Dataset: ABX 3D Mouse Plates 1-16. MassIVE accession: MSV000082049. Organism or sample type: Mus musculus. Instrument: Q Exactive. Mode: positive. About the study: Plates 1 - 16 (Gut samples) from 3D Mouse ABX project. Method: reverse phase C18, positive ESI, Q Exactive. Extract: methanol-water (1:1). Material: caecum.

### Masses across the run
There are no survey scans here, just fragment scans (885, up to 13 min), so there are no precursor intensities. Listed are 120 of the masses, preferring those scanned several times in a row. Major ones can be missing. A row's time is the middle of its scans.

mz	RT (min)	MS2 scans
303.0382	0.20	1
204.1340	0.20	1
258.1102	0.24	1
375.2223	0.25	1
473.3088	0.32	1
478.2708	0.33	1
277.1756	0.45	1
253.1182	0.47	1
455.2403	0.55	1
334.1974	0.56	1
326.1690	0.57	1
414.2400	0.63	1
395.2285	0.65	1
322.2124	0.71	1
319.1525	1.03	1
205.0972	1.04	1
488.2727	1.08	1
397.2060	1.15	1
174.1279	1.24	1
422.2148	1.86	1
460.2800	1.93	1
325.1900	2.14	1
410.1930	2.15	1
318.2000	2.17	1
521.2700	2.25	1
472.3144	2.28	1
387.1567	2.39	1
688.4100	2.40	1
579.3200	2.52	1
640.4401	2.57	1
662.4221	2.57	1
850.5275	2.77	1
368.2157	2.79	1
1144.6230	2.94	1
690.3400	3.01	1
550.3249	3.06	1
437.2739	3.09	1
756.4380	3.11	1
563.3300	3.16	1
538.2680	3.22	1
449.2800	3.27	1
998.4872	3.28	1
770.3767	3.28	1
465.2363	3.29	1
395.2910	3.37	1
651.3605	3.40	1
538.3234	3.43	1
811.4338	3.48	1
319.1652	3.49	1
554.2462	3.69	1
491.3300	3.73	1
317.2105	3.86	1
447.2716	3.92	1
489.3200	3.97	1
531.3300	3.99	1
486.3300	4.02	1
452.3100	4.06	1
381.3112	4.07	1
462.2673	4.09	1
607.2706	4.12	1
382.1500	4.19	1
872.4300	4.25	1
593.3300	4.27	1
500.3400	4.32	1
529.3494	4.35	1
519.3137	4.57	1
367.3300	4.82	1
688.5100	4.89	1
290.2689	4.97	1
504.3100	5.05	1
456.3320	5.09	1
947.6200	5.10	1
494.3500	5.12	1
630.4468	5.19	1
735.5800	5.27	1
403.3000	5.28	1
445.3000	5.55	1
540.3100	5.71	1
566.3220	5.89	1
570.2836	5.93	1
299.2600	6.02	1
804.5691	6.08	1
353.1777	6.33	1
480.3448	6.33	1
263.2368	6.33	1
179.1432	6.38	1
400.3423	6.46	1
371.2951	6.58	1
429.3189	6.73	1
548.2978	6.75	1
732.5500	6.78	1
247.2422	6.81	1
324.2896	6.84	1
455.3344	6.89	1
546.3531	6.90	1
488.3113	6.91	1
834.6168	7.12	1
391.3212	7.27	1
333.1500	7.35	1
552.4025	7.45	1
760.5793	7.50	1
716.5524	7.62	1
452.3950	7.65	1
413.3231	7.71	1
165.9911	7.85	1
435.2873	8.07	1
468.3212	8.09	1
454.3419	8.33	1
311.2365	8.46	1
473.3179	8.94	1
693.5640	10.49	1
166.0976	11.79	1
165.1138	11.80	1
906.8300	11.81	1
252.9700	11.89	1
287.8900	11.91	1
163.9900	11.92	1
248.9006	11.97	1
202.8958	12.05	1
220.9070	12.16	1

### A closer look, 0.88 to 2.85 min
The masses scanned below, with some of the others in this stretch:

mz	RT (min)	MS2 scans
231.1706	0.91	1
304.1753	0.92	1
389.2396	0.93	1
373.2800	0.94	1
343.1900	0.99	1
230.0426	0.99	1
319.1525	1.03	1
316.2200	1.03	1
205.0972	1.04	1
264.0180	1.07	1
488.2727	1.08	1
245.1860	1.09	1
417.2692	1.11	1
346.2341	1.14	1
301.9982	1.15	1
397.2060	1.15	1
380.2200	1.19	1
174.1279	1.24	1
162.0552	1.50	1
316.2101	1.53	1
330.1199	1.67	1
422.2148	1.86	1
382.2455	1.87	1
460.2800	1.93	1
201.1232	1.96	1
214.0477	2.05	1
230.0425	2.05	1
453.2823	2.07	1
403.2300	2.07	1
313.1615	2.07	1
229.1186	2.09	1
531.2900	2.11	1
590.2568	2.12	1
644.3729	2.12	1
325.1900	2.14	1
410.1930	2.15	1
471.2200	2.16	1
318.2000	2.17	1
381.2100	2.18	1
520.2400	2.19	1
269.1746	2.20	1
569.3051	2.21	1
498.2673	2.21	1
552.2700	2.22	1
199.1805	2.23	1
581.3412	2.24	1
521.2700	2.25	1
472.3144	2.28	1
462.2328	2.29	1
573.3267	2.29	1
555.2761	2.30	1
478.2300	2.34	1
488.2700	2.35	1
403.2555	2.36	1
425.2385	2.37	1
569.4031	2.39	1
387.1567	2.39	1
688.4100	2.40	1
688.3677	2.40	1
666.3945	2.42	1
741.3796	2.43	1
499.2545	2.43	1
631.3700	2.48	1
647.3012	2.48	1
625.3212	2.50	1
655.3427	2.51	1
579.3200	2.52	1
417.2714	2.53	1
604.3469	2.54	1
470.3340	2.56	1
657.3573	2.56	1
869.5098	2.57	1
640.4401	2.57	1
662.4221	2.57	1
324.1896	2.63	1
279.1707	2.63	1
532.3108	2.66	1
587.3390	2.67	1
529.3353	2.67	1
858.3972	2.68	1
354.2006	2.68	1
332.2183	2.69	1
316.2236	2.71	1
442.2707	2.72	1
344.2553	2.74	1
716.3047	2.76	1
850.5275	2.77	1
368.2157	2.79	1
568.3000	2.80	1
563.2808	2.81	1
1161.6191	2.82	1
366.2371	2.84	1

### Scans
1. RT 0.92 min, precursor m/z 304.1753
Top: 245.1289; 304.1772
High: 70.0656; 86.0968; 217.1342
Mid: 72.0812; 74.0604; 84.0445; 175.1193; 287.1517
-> Likely formula C15H21N5O2 ([M+H]+, ion C15H22N5O2+). (p = 0.81).
Assigned peaks: 304.1772 precursor | 287.1517 C15H19N4O2+ (loss of NH3) | 245.1289 C14H17N2O2+ (loss of CH5N3) | 217.1342 C13H17N2O+ (loss of C2H5N3O) | 175.1193 C6H15N4O2+ | 86.0968 C5H12N+ | 84.0445 C4H6NO+ | 74.0604 C3H8NO+ | 72.0812 C4H10N+ | 70.0656 C4H8N+
Possible structures for C15H21N5O2 [M+H]+ (probability): N=C(N)NCCCC1NC(=O)C(Cc2ccccc2)NC1=O (0.49) | none of these (0.51)

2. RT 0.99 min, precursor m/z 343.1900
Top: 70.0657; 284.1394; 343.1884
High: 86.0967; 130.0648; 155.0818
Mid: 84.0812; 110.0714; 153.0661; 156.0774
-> Small ions: 155.0818 C7H11N2O2+, 153.0661 C7H9N2O2+, 130.0648 C9H8N+, 110.0714 C5H8N3+, 86.0967 C5H12N+, 84.0812 C5H10N+, 70.0657 C4H8N+. Candidate ion formulas, none certain: C16H28ClN4O2+, score 0.10.

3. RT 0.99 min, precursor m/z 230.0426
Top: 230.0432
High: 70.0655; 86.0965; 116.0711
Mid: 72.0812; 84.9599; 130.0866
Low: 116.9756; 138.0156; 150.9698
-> The ion is C10H9NNaO4+. This ion alone may not settle the call.

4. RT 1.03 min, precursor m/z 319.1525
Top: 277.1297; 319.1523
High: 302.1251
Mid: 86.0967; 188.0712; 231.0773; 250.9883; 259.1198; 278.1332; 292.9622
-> Ion formula probably C14H19N6O3+. A better scan would help confirm this. (p = 0.62).
Assigned peaks: 319.1523 precursor | 302.1251 C14H16N5O3+ (loss of NH3) | 277.1297 C13H17N4O3+ (loss of CH2N2) | 259.1198 C13H15N4O2+ (loss of CH4N2O) | 231.0773 C12H11N2O3+ (loss of C2H8N4) | 188.0712 C11H10NO2+ | 86.0967 C5H12N+

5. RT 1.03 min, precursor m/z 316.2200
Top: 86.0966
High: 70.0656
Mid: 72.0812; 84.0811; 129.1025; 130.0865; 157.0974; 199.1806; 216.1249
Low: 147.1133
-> Small ions: 86.0966 C5H12N+, 84.0811 C5H10N+, 72.0812 C4H10N+, 70.0656 C4H8N+.

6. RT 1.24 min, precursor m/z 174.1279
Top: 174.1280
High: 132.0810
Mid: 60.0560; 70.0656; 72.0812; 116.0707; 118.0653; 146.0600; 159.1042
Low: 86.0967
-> Likely formula C12H15N ([M+H]+, ion C12H16N+). (p = 0.79).
Assigned peaks: 174.1280 precursor | 159.1042 C11H13N+• | 132.0810 C9H10N+ (loss of C3H6) | 118.0653 C8H8N+ (loss of C4H8) | 86.0967 C5H12N+ (loss of C7H4) | 72.0812 C4H10N+ | 70.0656 C4H8N+
Possible structures for C12H15N [M+H]+ (probability): 2,2,4-Trimethyl-1,2-dihydroquinoline, CC1=CC(C)(C)Nc2ccccc21 (0.18) | none of these (0.82)

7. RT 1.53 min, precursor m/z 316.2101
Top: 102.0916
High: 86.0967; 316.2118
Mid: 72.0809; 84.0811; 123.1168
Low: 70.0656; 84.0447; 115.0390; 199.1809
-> Likely formula C16H29NO5 ([M+H]+, ion C16H30NO5+). (p = 0.96). Likely class: Fatty Acyls.
Assigned peaks: 316.2118 precursor | 123.1168 C9H15+ | 102.0916 C5H12NO+ | 86.0967 C5H12N+ | 84.0811 C5H10N+ | 72.0809 C4H10N+
Possible structures for C16H29NO5 [M+H]+ (probability): COC(=O)CCC(=O)OCCN1C(C)(C)CC(O)CC1(C)C (0.10) | CC1(C)CC(OC(=O)CCCC(=O)O)CC(C)(C)N1CCO (in silico) (0.04) | COC(=O)CCC(=O)OC1CC(C)(C)N(CCO)C(C)(C)C1 (in silico) (0.04) | none of these (0.82)

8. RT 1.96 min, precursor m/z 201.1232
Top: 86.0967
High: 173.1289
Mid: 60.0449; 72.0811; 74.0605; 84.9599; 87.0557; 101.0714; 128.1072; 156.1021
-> Likely formula C9H16N2O3 ([M+H]+, ion C9H17N2O3+). (p = 0.87). Likely class: Carboxylic acids and derivatives.
Assigned peaks: 173.1289 C8H17N2O2+ (loss of CO) | 156.1021 C8H14NO2+ (loss of CH3NO) | 128.1072 C7H14NO+ (loss of C2H3NO2) | 101.0714 C4H9N2O+ | 87.0557 C3H7N2O+ | 86.0967 C5H12N+ | 74.0605 C3H8NO+ | 72.0811 C4H10N+ | 60.0449 C2H6NO+
Possible structures for C9H16N2O3 [M+H]+ (probability): Cyclo-(Ile-Ser), CCC(C)C1NC(=O)C(CO)NC1=O (0.29) | CC(C)CC1N=C(O)C(CO)N=C1O (0.19) | none of these (0.52)

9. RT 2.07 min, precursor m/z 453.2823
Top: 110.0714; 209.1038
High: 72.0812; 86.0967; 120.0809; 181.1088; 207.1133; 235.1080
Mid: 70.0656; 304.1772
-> Likely formula C21H36N6O5 ([M+H]+, ion C21H37N6O5+). (p = 0.91). Likely class: Polypeptides.
Assigned peaks: 304.1772 C15H22N5O2+ | 235.1080 C12H15N2O3+ | 209.1038 C9H13N4O2+ | 207.1133 C11H15N2O2+ | 181.1088 C8H13N4O+ | 120.0809 C8H10N+ | 110.0714 C5H8N3+ | 86.0967 C5H12N+ | 72.0812 C4H10N+ | 70.0656 C4H8N+

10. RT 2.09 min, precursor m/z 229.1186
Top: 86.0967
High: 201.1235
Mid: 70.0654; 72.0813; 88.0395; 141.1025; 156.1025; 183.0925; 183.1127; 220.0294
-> The ion is C10H17N2O4+. (p = 1.00). Likely class: Carboxylic acids and derivatives.
Assigned peaks: 201.1235 C9H17N2O3+ (loss of CO) | 183.1127 C9H15N2O2+ (loss of CH2O2) | 156.1025 C8H14NO2+ (loss of C2H3NO2) | 141.1025 C7H13N2O+ (loss of C3H4O3) | 88.0395 C3H6NO2+ | 86.0967 C5H12N+ | 72.0813 C4H10N+ | 70.0654 C4H8N+

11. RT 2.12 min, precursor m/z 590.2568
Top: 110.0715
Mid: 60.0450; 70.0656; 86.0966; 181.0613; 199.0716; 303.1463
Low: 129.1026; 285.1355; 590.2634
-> The ion is C26H36N7O9+. (p = 0.97). Likely class: Polypeptides.
Assigned peaks: 590.2634 precursor | 303.1463 C15H19N4O3+ | 199.0716 C8H11N2O4+ | 181.0613 C8H9N2O3+ | 110.0715 C5H8N3+ | 86.0966 C5H12N+ | 70.0656 C4H8N+ | 60.0450 C2H6NO+

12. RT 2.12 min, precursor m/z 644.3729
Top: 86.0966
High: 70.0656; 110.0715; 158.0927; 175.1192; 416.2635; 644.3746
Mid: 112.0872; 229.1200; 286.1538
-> Likely formula C27H49N9O9 ([M+H]+, ion C27H50N9O9+). (p = 0.95).
Assigned peaks: 644.3746 precursor | 229.1200 C11H13N6+ | 175.1192 C6H15N4O2+ | 158.0927 C6H12N3O2+ | 112.0872 C5H10N3+ | 110.0715 C5H8N3+ | 86.0966 C5H12N+ | 70.0656 C4H8N+

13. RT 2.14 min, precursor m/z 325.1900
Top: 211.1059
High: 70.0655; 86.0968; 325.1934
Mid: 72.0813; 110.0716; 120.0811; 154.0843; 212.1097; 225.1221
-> Small ions: 120.0811 C8H10N+, 86.0968 C5H12N+, 72.0813 C4H10N+, 70.0655 C4H8N+.

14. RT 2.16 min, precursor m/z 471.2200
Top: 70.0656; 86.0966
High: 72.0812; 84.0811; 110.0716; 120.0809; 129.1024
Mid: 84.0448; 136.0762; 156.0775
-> Ion formula probably C17H32N6NaO8+. This ion alone may not settle the call. (p = 0.64).
Assigned peaks: 156.0775 C6H10N3O2+ | 136.0762 C8H10NO+ | 129.1024 C6H13N2O+ | 120.0809 C8H10N+ | 110.0716 C5H8N3+ | 86.0966 C5H12N+ | 84.0811 C5H10N+ | 84.0448 C4H6NO+ | 72.0812 C4H10N+ | 70.0656 C4H8N+

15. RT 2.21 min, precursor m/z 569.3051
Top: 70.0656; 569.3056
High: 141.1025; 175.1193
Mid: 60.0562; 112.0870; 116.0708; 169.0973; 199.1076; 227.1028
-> Likely formula C24H40N8O8 ([M+H]+, ion C24H41N8O8+). (p = 0.94). Likely class: Polypeptides.
Assigned peaks: 569.3056 precursor | 227.1028 C10H15N2O4+ | 199.1076 C9H15N2O3+ | 175.1193 C6H15N4O2+ | 169.0973 C8H13N2O2+ | 141.1025 C7H13N2O+ | 116.0708 C5H10NO2+ | 112.0870 C5H10N3+ | 70.0656 C4H8N+
Possible structures for C24H40N8O8 [M+H]+ (probability): CC(N)C(=O)N1CCCC1C(=O)N1CCCC1C(=O)NC(CCC(=O)O)C(=O)NC(CCCNC(=N)N)C(=O)O (in silico) (0.17) | none of these (0.83)

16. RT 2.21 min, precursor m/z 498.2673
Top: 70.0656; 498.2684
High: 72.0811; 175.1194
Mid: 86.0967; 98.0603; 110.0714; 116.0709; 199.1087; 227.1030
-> Likely formula C21H35N7O7 ([M+H]+, ion C21H36N7O7+). (p = 0.91).
Assigned peaks: 498.2684 precursor | 227.1030 C10H15N2O4+ | 199.1087 C9H15N2O3+ | 175.1194 C6H15N4O2+ | 116.0709 C5H10NO2+ | 110.0714 C5H8N3+ | 98.0603 C5H8NO+ | 86.0967 C5H12N+ | 72.0811 C4H10N+ | 70.0656 C4H8N+

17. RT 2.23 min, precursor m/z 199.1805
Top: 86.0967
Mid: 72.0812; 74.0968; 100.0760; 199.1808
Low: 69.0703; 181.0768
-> The ion is C11H23N2O+. (p = 0.94).
Assigned peaks: 199.1808 precursor | 100.0760 C5H10NO+ (loss of C6H13N) | 86.0967 C5H12N+ | 74.0968 C4H12N+ | 72.0812 C4H10N+ | 69.0703 C5H9+

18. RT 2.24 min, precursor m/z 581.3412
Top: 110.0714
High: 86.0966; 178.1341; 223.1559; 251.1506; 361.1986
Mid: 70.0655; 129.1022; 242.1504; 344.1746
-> Likely formula C26H44N8O7 ([M+H]+, ion C26H45N8O7+). (p = 0.93). Likely class: Polypeptides.
Assigned peaks: 344.1746 C19H24N2O4+• | 251.1506 C12H19N4O2+ | 242.1504 C11H20N3O3+ | 223.1559 C11H19N4O+ | 178.1341 C10H16N3+ | 129.1022 C6H13N2O+ | 110.0714 C5H8N3+ | 86.0966 C5H12N+ | 70.0655 C4H8N+
Possible structures for C26H44N8O7 [M+H]+ (probability): CC(C)CC(NC(=O)C(N)Cc1cnc[nH]1)C(=O)NC(CCC(N)=O)C(=O)NC(CC(C)C)C(=O)NC(C)C(=O)O (in silico) (0.08) | CC(C)CC(N)C(=O)NC(Cc1cnc[nH]1)C(=O)NC(CCC(N)=O)C(=O)NC(CC(C)C)C(=O)NC(C)C(=O)O (in silico) (0.04) | none of these (0.88)

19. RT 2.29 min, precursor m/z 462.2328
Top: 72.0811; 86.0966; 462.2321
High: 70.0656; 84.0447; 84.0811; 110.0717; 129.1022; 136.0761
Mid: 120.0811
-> Small ions: 136.0761 C8H10NO+, 120.0811 C8H10N+, 86.0966 C5H12N+, 84.0811 C5H10N+, 84.0447 C4H6NO+, 72.0811 C4H10N+, 70.0656 C4H8N+.

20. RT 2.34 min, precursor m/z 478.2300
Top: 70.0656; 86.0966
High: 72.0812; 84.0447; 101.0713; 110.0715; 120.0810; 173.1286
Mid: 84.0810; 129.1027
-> The ion is C22H32N5O7+. This ion alone may not settle the call. (p = 0.93).
Assigned peaks: 173.1286 C8H17N2O2+ | 129.1027 C6H13N2O+ | 120.0810 C8H10N+ | 110.0715 C5H8N3+ | 101.0713 C4H9N2O+ | 86.0966 C5H12N+ | 84.0810 C5H10N+ | 84.0447 C4H6NO+ | 72.0812 C4H10N+ | 70.0656 C4H8N+

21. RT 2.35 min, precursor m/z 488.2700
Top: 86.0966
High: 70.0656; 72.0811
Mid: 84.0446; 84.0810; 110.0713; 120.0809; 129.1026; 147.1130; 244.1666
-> The ion is C21H38N5O8+. (p = 0.97).
Assigned peaks: 244.1666 C11H22N3O3+ | 147.1130 C6H15N2O2+ | 129.1026 C6H13N2O+ | 120.0809 C8H10N+ | 110.0713 C5H8N3+ | 86.0966 C5H12N+ | 84.0810 C5H10N+ | 84.0446 C4H6NO+ | 72.0811 C4H10N+ | 70.0656 C4H8N+

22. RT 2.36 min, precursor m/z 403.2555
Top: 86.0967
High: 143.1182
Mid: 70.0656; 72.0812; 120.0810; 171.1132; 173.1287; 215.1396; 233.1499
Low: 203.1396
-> Likely formula C18H34N4O6 ([M+H]+, ion C18H35N4O6+). (p = 0.97). Likely class: Polypeptides.
Assigned peaks: 233.1499 C10H21N2O4+ | 215.1396 C10H19N2O3+ | 203.1396 C9H19N2O3+ | 173.1287 C8H17N2O2+ | 171.1132 C8H15N2O2+ | 143.1182 C7H15N2O+ | 120.0810 C8H10N+ | 86.0967 C5H12N+ | 72.0812 C4H10N+ | 70.0656 C4H8N+

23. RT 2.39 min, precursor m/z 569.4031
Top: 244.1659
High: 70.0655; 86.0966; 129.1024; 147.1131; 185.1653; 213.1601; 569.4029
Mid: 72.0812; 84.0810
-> Likely formula C28H52N6O6 ([M+H]+, ion C28H53N6O6+). (p = 0.99).
Assigned peaks: 569.4029 precursor | 244.1659 C11H22N3O3+ | 213.1601 C11H21N2O2+ | 185.1653 C10H21N2O+ | 147.1131 C6H15N2O2+ | 129.1024 C6H13N2O+ | 86.0966 C5H12N+ | 84.0810 C5H10N+ | 72.0812 C4H10N+ | 70.0655 C4H8N+

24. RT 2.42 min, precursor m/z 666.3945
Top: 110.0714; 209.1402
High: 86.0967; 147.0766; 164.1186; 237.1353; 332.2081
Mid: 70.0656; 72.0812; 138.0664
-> Likely formula C30H51N9O8 ([M+H]+, ion C30H52N9O8+). (p = 0.95).
Assigned peaks: 237.1353 C11H17N4O2+ | 209.1402 C10H17N4O+ | 164.1186 C9H14N3+ | 147.0766 C5H11N2O3+ | 138.0664 C6H8N3O+ | 110.0714 C5H8N3+ | 86.0967 C5H12N+ | 72.0812 C4H10N+ | 70.0656 C4H8N+

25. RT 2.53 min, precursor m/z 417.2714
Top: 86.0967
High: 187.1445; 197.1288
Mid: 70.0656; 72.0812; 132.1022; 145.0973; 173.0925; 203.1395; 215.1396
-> Likely formula C19H36N4O6 ([M+H]+, ion C19H37N4O6+). (p = 0.98). Likely class: Polypeptides.
Assigned peaks: 215.1396 C10H19N2O3+ | 203.1395 C9H19N2O3+ | 197.1288 C10H17N2O2+ | 187.1445 C9H19N2O2+ | 173.0925 C7H13N2O3+ | 145.0973 C6H13N2O2+ | 132.1022 C6H14NO2+ | 86.0967 C5H12N+ | 72.0812 C4H10N+ | 70.0656 C4H8N+

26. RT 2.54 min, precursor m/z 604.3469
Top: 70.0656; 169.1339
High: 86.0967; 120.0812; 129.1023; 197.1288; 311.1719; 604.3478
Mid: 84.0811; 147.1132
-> Likely formula C29H45N7O7 ([M+H]+, ion C29H46N7O7+). (p = 0.93). Likely class: Polypeptides.
Assigned peaks: 604.3478 precursor | 311.1719 C14H23N4O4+ | 197.1288 C10H17N2O2+ | 169.1339 C9H17N2O+ | 147.1132 C6H15N2O2+ | 129.1023 C6H13N2O+ | 120.0812 C8H10N+ | 86.0967 C5H12N+ | 84.0811 C5H10N+ | 70.0656 C4H8N+
Possible structures for C29H45N7O7 [M+H]+ (probability): CC(C)C(NC(=O)C1CCCN1)C(=O)NC(CC(N)=O)C(=O)NC(Cc1ccccc1)C(=O)NC(CCCCN)C(=O)O (in silico) (0.19) | none of these (0.81)

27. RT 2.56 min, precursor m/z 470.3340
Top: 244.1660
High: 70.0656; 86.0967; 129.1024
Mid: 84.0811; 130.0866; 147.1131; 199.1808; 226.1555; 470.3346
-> The ion is C23H44N5O5+. (p = 1.00). Likely class: Polypeptides.
Assigned peaks: 470.3346 precursor | 244.1660 C11H22N3O3+ | 226.1555 C11H20N3O2+ | 199.1808 C11H23N2O+ | 147.1131 C6H15N2O2+ | 130.0866 C6H12NO2+ | 129.1024 C6H13N2O+ | 86.0967 C5H12N+ | 84.0811 C5H10N+ | 70.0656 C4H8N+

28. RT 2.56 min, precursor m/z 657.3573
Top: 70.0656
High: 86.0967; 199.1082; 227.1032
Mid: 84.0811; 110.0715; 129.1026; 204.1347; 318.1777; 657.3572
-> Likely formula C28H48N8O10 ([M+H]+, ion C28H49N8O10+). (p = 0.99). Likely class: Polypeptides.
Assigned peaks: 657.3572 precursor | 318.1777 C12H24N5O5+ | 227.1032 C10H15N2O4+ | 204.1347 C8H18N3O3+ | 199.1082 C9H15N2O3+ | 129.1026 C6H13N2O+ | 110.0715 C5H8N3+ | 86.0967 C5H12N+ | 84.0811 C5H10N+ | 70.0656 C4H8N+
Possible structures for C28H48N8O10 [M+H]+ (probability): CCC(C)C(NC(=O)C(CCC(=O)O)NC(=O)C1CCCN1)C(=O)NC(CC(N)=O)C(=O)NCC(=O)NC(CCCCN)C(=O)O (in silico) (0.05) | CC(C)CC(NC(=O)C(CCC(=O)O)NC(=O)C1CCCN1)C(=O)NC(CC(N)=O)C(=O)NCC(=O)NC(CCCCN)C(=O)O (in silico) (0.05) | none of these (0.90)

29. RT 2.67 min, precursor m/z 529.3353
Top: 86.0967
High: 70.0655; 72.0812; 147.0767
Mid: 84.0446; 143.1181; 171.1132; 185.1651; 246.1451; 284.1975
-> The ion is C24H45N6O7+. (p = 0.91). Likely class: Carboxylic acids and derivatives.
Assigned peaks: 284.1975 C14H26N3O3+ | 246.1451 C10H20N3O4+ | 185.1651 C10H21N2O+ | 171.1132 C8H15N2O2+ | 147.0767 C5H11N2O3+ | 143.1181 C7H15N2O+ | 86.0967 C5H12N+ | 84.0446 C4H6NO+ | 72.0812 C4H10N+ | 70.0655 C4H8N+

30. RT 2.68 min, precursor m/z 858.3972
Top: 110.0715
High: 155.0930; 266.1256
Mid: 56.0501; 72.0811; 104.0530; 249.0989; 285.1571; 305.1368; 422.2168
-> Ion formula probably C35H60N11O10S2+. (p = 0.70).
Assigned peaks: 155.0930 C6H11N4O+ | 110.0715 C5H8N3+ | 104.0530 C4H10NS+ | 72.0811 C4H10N+ | 56.0501 C3H6N+

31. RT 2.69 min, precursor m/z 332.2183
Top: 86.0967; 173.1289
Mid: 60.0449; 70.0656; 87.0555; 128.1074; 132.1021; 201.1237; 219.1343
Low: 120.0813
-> Likely formula C15H29N3O5 ([M+H]+, ion C15H30N3O5+). (p = 0.98). Likely class: Carboxylic acids and derivatives.
Assigned peaks: 219.1343 C9H19N2O4+ | 201.1237 C9H17N2O3+ | 173.1289 C8H17N2O2+ | 132.1021 C6H14NO2+ | 128.1074 C7H14NO+ | 120.0813 C8H10N+ | 87.0555 C3H7N2O+ | 86.0967 C5H12N+ | 70.0656 C4H8N+ | 60.0449 C2H6NO+
Possible structures for C15H29N3O5 [M+H]+ (probability): Ser-Ile-Ile, CCC(C)C(NC(=O)C(NC(=O)C(N)CO)C(C)CC)C(=O)O (0.16) | Ser-Ile-Leu, CCC(C)C(NC(=O)C(N)CO)C(=O)NC(CC(C)C)C(=O)O (0.10) | Ser-Leu-Leu, CC(C)CC(NC(=O)C(CC(C)C)NC(=O)C(N)CO)C(=O)O (0.04) | Ser-Leu-Ile, CCC(C)C(NC(=O)C(CC(C)C)NC(=O)C(N)CO)C(=O)O (0.04) | none of these (0.66)

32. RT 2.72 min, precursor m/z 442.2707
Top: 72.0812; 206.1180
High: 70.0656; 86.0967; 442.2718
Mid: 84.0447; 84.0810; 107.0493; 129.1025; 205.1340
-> Likely formula C25H35N3O4 ([M+H]+, ion C25H36N3O4+). (p = 0.84). Likely class: Phenols.
Assigned peaks: 442.2718 precursor | 206.1180 C12H16NO2+ | 205.1340 C12H17N2O+ | 129.1025 C6H13N2O+ | 107.0493 C7H7O+ | 86.0967 C5H12N+ | 84.0810 C5H10N+ | 84.0447 C4H6NO+ | 72.0812 C4H10N+ | 70.0656 C4H8N+
Possible structures for C25H35N3O4 [M+H]+ (probability): NCCCCN(CCCNC(=O)CCc1ccc(O)cc1)C(=O)CCc1ccc(O)cc1 (in silico) (0.09) | O=C(CCc1ccc(O)cc1)NCCCCNCCCNC(=O)CCc1ccc(O)cc1 (in silico) (0.05) | none of these (0.86)

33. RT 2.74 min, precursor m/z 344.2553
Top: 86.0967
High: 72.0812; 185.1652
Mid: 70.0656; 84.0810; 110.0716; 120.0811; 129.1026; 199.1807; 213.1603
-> Likely formula C17H33N3O4 ([M+H]+, ion C17H34N3O4+). (p = 0.98).
Assigned peaks: 213.1603 C11H21N2O2+ | 199.1807 C11H23N2O+ | 185.1652 C10H21N2O+ | 129.1026 C6H13N2O+ | 120.0811 C8H10N+ | 110.0716 C5H8N3+ | 86.0967 C5H12N+ | 84.0810 C5H10N+ | 72.0812 C4H10N+ | 70.0656 C4H8N+
Possible structures for C17H33N3O4 [M+H]+ (probability): Val-Ile-Ile, CCC(C)C(NC(=O)C(NC(=O)C(N)C(C)C)C(C)CC)C(=O)O (0.06) | Val-Ile-Leu, CCC(C)C(NC(=O)C(N)C(C)C)C(=O)NC(CC(C)C)C(=O)O (0.04) | Val-Leu-Ile, CCC(C)C(NC(=O)C(CC(C)C)NC(=O)C(N)C(C)C)C(=O)O (0.03) | none of these (0.87)

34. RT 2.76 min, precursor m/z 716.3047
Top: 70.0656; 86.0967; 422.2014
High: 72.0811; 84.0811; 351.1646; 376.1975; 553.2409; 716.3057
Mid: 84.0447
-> Likely formula C31H47N7O9S ([M+Na]+, ion C31H47N7NaO9S+). This ion alone may not settle the call. (p = 0.84).
Assigned peaks: 716.3057 precursor | 86.0967 C5H12N+ | 84.0811 C5H10N+ | 84.0447 C4H6NO+ | 72.0811 C4H10N+ | 70.0656 C4H8N+

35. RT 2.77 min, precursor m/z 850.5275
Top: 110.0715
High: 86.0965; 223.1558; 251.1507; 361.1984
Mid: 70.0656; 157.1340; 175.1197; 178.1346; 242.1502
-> Small ions: 157.1340 C8H17N2O+, 110.0715 C5H8N3+, 86.0965 C5H12N+, 70.0656 C4H8N+.

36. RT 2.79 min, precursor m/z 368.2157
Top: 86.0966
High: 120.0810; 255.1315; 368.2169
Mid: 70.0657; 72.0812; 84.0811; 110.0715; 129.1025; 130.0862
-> Likely formula C16H31N3O5 ([M+Na]+, ion C16H31N3NaO5+). (p = 0.89).
Assigned peaks: 368.2169 precursor | 255.1315 C10H20N2NaO4+ | 130.0862 C6H12NO2+ | 129.1025 C6H13N2O+ | 120.0810 C8H10N+ | 110.0715 C5H8N3+ | 86.0966 C5H12N+ | 84.0811 C5H10N+ | 72.0812 C4H10N+ | 70.0657 C4H8N+

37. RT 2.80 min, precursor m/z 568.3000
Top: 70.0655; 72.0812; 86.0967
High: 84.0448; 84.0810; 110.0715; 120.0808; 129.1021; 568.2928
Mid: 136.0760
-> Small ions: 136.0760 C8H10NO+, 120.0808 C8H10N+, 110.0715 C5H8N3+, 86.0967 C5H12N+, 84.0810 C5H10N+, 84.0448 C4H6NO+, 72.0812 C4H10N+, 70.0655 C4H8N+.

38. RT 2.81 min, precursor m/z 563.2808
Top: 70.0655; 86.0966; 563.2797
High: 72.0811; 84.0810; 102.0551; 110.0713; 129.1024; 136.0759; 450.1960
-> Small ions: 136.0759 C8H10NO+, 129.1024 C6H13N2O+, 110.0713 C5H8N3+, 102.0551 C4H8NO2+, 86.0966 C5H12N+, 84.0810 C5H10N+, 72.0811 C4H10N+, 70.0655 C4H8N+. Candidate ion formulas, none certain: C25H43N2O12+, score 0.34.

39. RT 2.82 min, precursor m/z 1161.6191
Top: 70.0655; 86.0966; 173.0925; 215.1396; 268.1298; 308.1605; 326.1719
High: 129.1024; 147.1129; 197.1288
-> Ion formula probably C50H89N12O17S+. (p = 0.53).
Assigned peaks: 215.1396 C10H19N2O3+ | 173.0925 C7H13N2O3+ | 147.1129 C6H15N2O2+ | 129.1024 C6H13N2O+ | 86.0966 C5H12N+ | 70.0655 C4H8N+

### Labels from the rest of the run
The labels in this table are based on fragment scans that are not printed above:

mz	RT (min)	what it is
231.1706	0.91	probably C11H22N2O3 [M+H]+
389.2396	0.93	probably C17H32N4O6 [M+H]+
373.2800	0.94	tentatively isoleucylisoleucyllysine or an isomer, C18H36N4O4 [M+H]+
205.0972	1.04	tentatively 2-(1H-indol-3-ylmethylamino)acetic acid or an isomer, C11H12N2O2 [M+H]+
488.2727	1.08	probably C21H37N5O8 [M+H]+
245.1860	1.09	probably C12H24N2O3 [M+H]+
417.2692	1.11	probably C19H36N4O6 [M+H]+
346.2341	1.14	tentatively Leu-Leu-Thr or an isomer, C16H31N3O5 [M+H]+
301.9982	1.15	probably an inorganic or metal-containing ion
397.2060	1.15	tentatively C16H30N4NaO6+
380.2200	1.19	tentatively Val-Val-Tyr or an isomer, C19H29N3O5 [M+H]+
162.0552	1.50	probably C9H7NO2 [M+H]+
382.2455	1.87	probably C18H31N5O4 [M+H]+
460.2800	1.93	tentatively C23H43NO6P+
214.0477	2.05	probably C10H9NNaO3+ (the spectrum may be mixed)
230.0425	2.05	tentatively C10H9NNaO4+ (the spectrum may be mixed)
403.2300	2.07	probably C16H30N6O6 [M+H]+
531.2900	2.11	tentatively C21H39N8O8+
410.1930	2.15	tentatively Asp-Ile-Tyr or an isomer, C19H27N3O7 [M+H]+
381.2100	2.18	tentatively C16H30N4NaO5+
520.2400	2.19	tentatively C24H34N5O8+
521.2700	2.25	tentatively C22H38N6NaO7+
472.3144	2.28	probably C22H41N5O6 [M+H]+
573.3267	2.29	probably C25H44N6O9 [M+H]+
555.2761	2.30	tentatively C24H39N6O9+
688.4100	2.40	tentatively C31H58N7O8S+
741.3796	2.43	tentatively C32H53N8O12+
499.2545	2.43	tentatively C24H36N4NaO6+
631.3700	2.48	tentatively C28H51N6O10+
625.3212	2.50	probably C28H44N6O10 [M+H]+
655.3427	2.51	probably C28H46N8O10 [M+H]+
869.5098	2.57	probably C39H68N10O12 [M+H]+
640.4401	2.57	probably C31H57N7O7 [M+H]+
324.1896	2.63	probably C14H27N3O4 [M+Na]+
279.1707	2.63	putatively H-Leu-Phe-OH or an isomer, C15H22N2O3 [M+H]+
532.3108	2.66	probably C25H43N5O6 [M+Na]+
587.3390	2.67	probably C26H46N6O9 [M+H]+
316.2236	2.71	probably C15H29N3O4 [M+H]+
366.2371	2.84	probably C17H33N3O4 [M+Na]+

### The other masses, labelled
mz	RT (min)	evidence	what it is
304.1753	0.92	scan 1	probably C15H21N5O2 [M+H]+
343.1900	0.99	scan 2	unknown
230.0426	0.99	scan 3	probably C10H9NNaO4+
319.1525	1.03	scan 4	tentatively C14H19N6O3+
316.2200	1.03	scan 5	unknown
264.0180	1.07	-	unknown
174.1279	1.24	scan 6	probably C12H15N [M+H]+
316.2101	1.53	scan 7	probably C16H29NO5 [M+H]+
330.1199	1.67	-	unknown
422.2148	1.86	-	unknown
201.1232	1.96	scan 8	probably C9H16N2O3 [M+H]+
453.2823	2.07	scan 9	probably C21H36N6O5 [M+H]+
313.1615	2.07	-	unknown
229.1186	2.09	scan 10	C10H17N2O4+
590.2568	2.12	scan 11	C26H36N7O9+
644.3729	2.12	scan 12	probably C27H49N9O9 [M+H]+
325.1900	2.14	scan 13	unknown
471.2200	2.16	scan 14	tentatively C17H32N6NaO8+
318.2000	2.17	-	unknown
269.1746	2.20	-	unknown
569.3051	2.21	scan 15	probably C24H40N8O8 [M+H]+
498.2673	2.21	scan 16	probably C21H35N7O7 [M+H]+
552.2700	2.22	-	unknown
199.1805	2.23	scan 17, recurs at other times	C11H23N2O+ (perhaps background, or a peak's tail)
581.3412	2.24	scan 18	probably C26H44N8O7 [M+H]+
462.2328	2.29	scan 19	unknown
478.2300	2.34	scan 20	probably C22H32N5O7+
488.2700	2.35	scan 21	C21H38N5O8+
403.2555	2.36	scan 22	probably C18H34N4O6 [M+H]+
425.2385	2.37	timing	probably [M+Na]+ of the molecule that gives 403.2555 (C18H34N4O6)
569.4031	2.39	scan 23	probably C28H52N6O6 [M+H]+
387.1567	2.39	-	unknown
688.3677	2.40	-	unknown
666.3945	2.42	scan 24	probably C30H51N9O8 [M+H]+
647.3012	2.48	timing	probably [M+Na]+ of the molecule that gives 625.3212 (C28H44N6O10)
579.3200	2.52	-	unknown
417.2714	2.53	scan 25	probably C19H36N4O6 [M+H]+
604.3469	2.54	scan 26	probably C29H45N7O7 [M+H]+
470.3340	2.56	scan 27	C23H44N5O5+
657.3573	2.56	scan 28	probably C28H48N8O10 [M+H]+
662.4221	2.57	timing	probably [M+Na]+ of the molecule that gives 640.4401 (C31H57N7O7)
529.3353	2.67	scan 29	C24H45N6O7+
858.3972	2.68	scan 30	tentatively C35H60N11O10S2+
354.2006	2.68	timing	probably [M+Na]+ of the molecule that gives 332.2183 (C15H29N3O5)
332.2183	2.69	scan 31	probably C15H29N3O5 [M+H]+
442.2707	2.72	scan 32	probably C25H35N3O4 [M+H]+
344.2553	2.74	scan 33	probably C17H33N3O4 [M+H]+
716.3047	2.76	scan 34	probably C31H47N7O9S [M+Na]+
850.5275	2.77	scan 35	unknown
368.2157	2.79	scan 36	probably C16H31N3O5 [M+Na]+
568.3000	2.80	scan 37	unknown
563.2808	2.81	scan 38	unknown
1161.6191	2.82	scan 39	tentatively C50H89N12O17S+

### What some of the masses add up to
- At 2.36 min, 2 masses probably come from one molecule, C18H34N4O6: 403.2555 [M+H]+ and 425.2385 [M+Na]+.
- At 2.50 min, 2 masses probably come from one molecule, C28H44N6O10: 625.3212 [M+H]+ and 647.3012 [M+Na]+.
- At 2.57 min, 2 masses probably come from one molecule, C31H57N7O7: 640.4401 [M+H]+ and 662.4221 [M+Na]+.
- At 2.69 min, 2 masses probably come from one molecule, C15H29N3O5: 332.2183 [M+H]+ and 354.2006 [M+Na]+.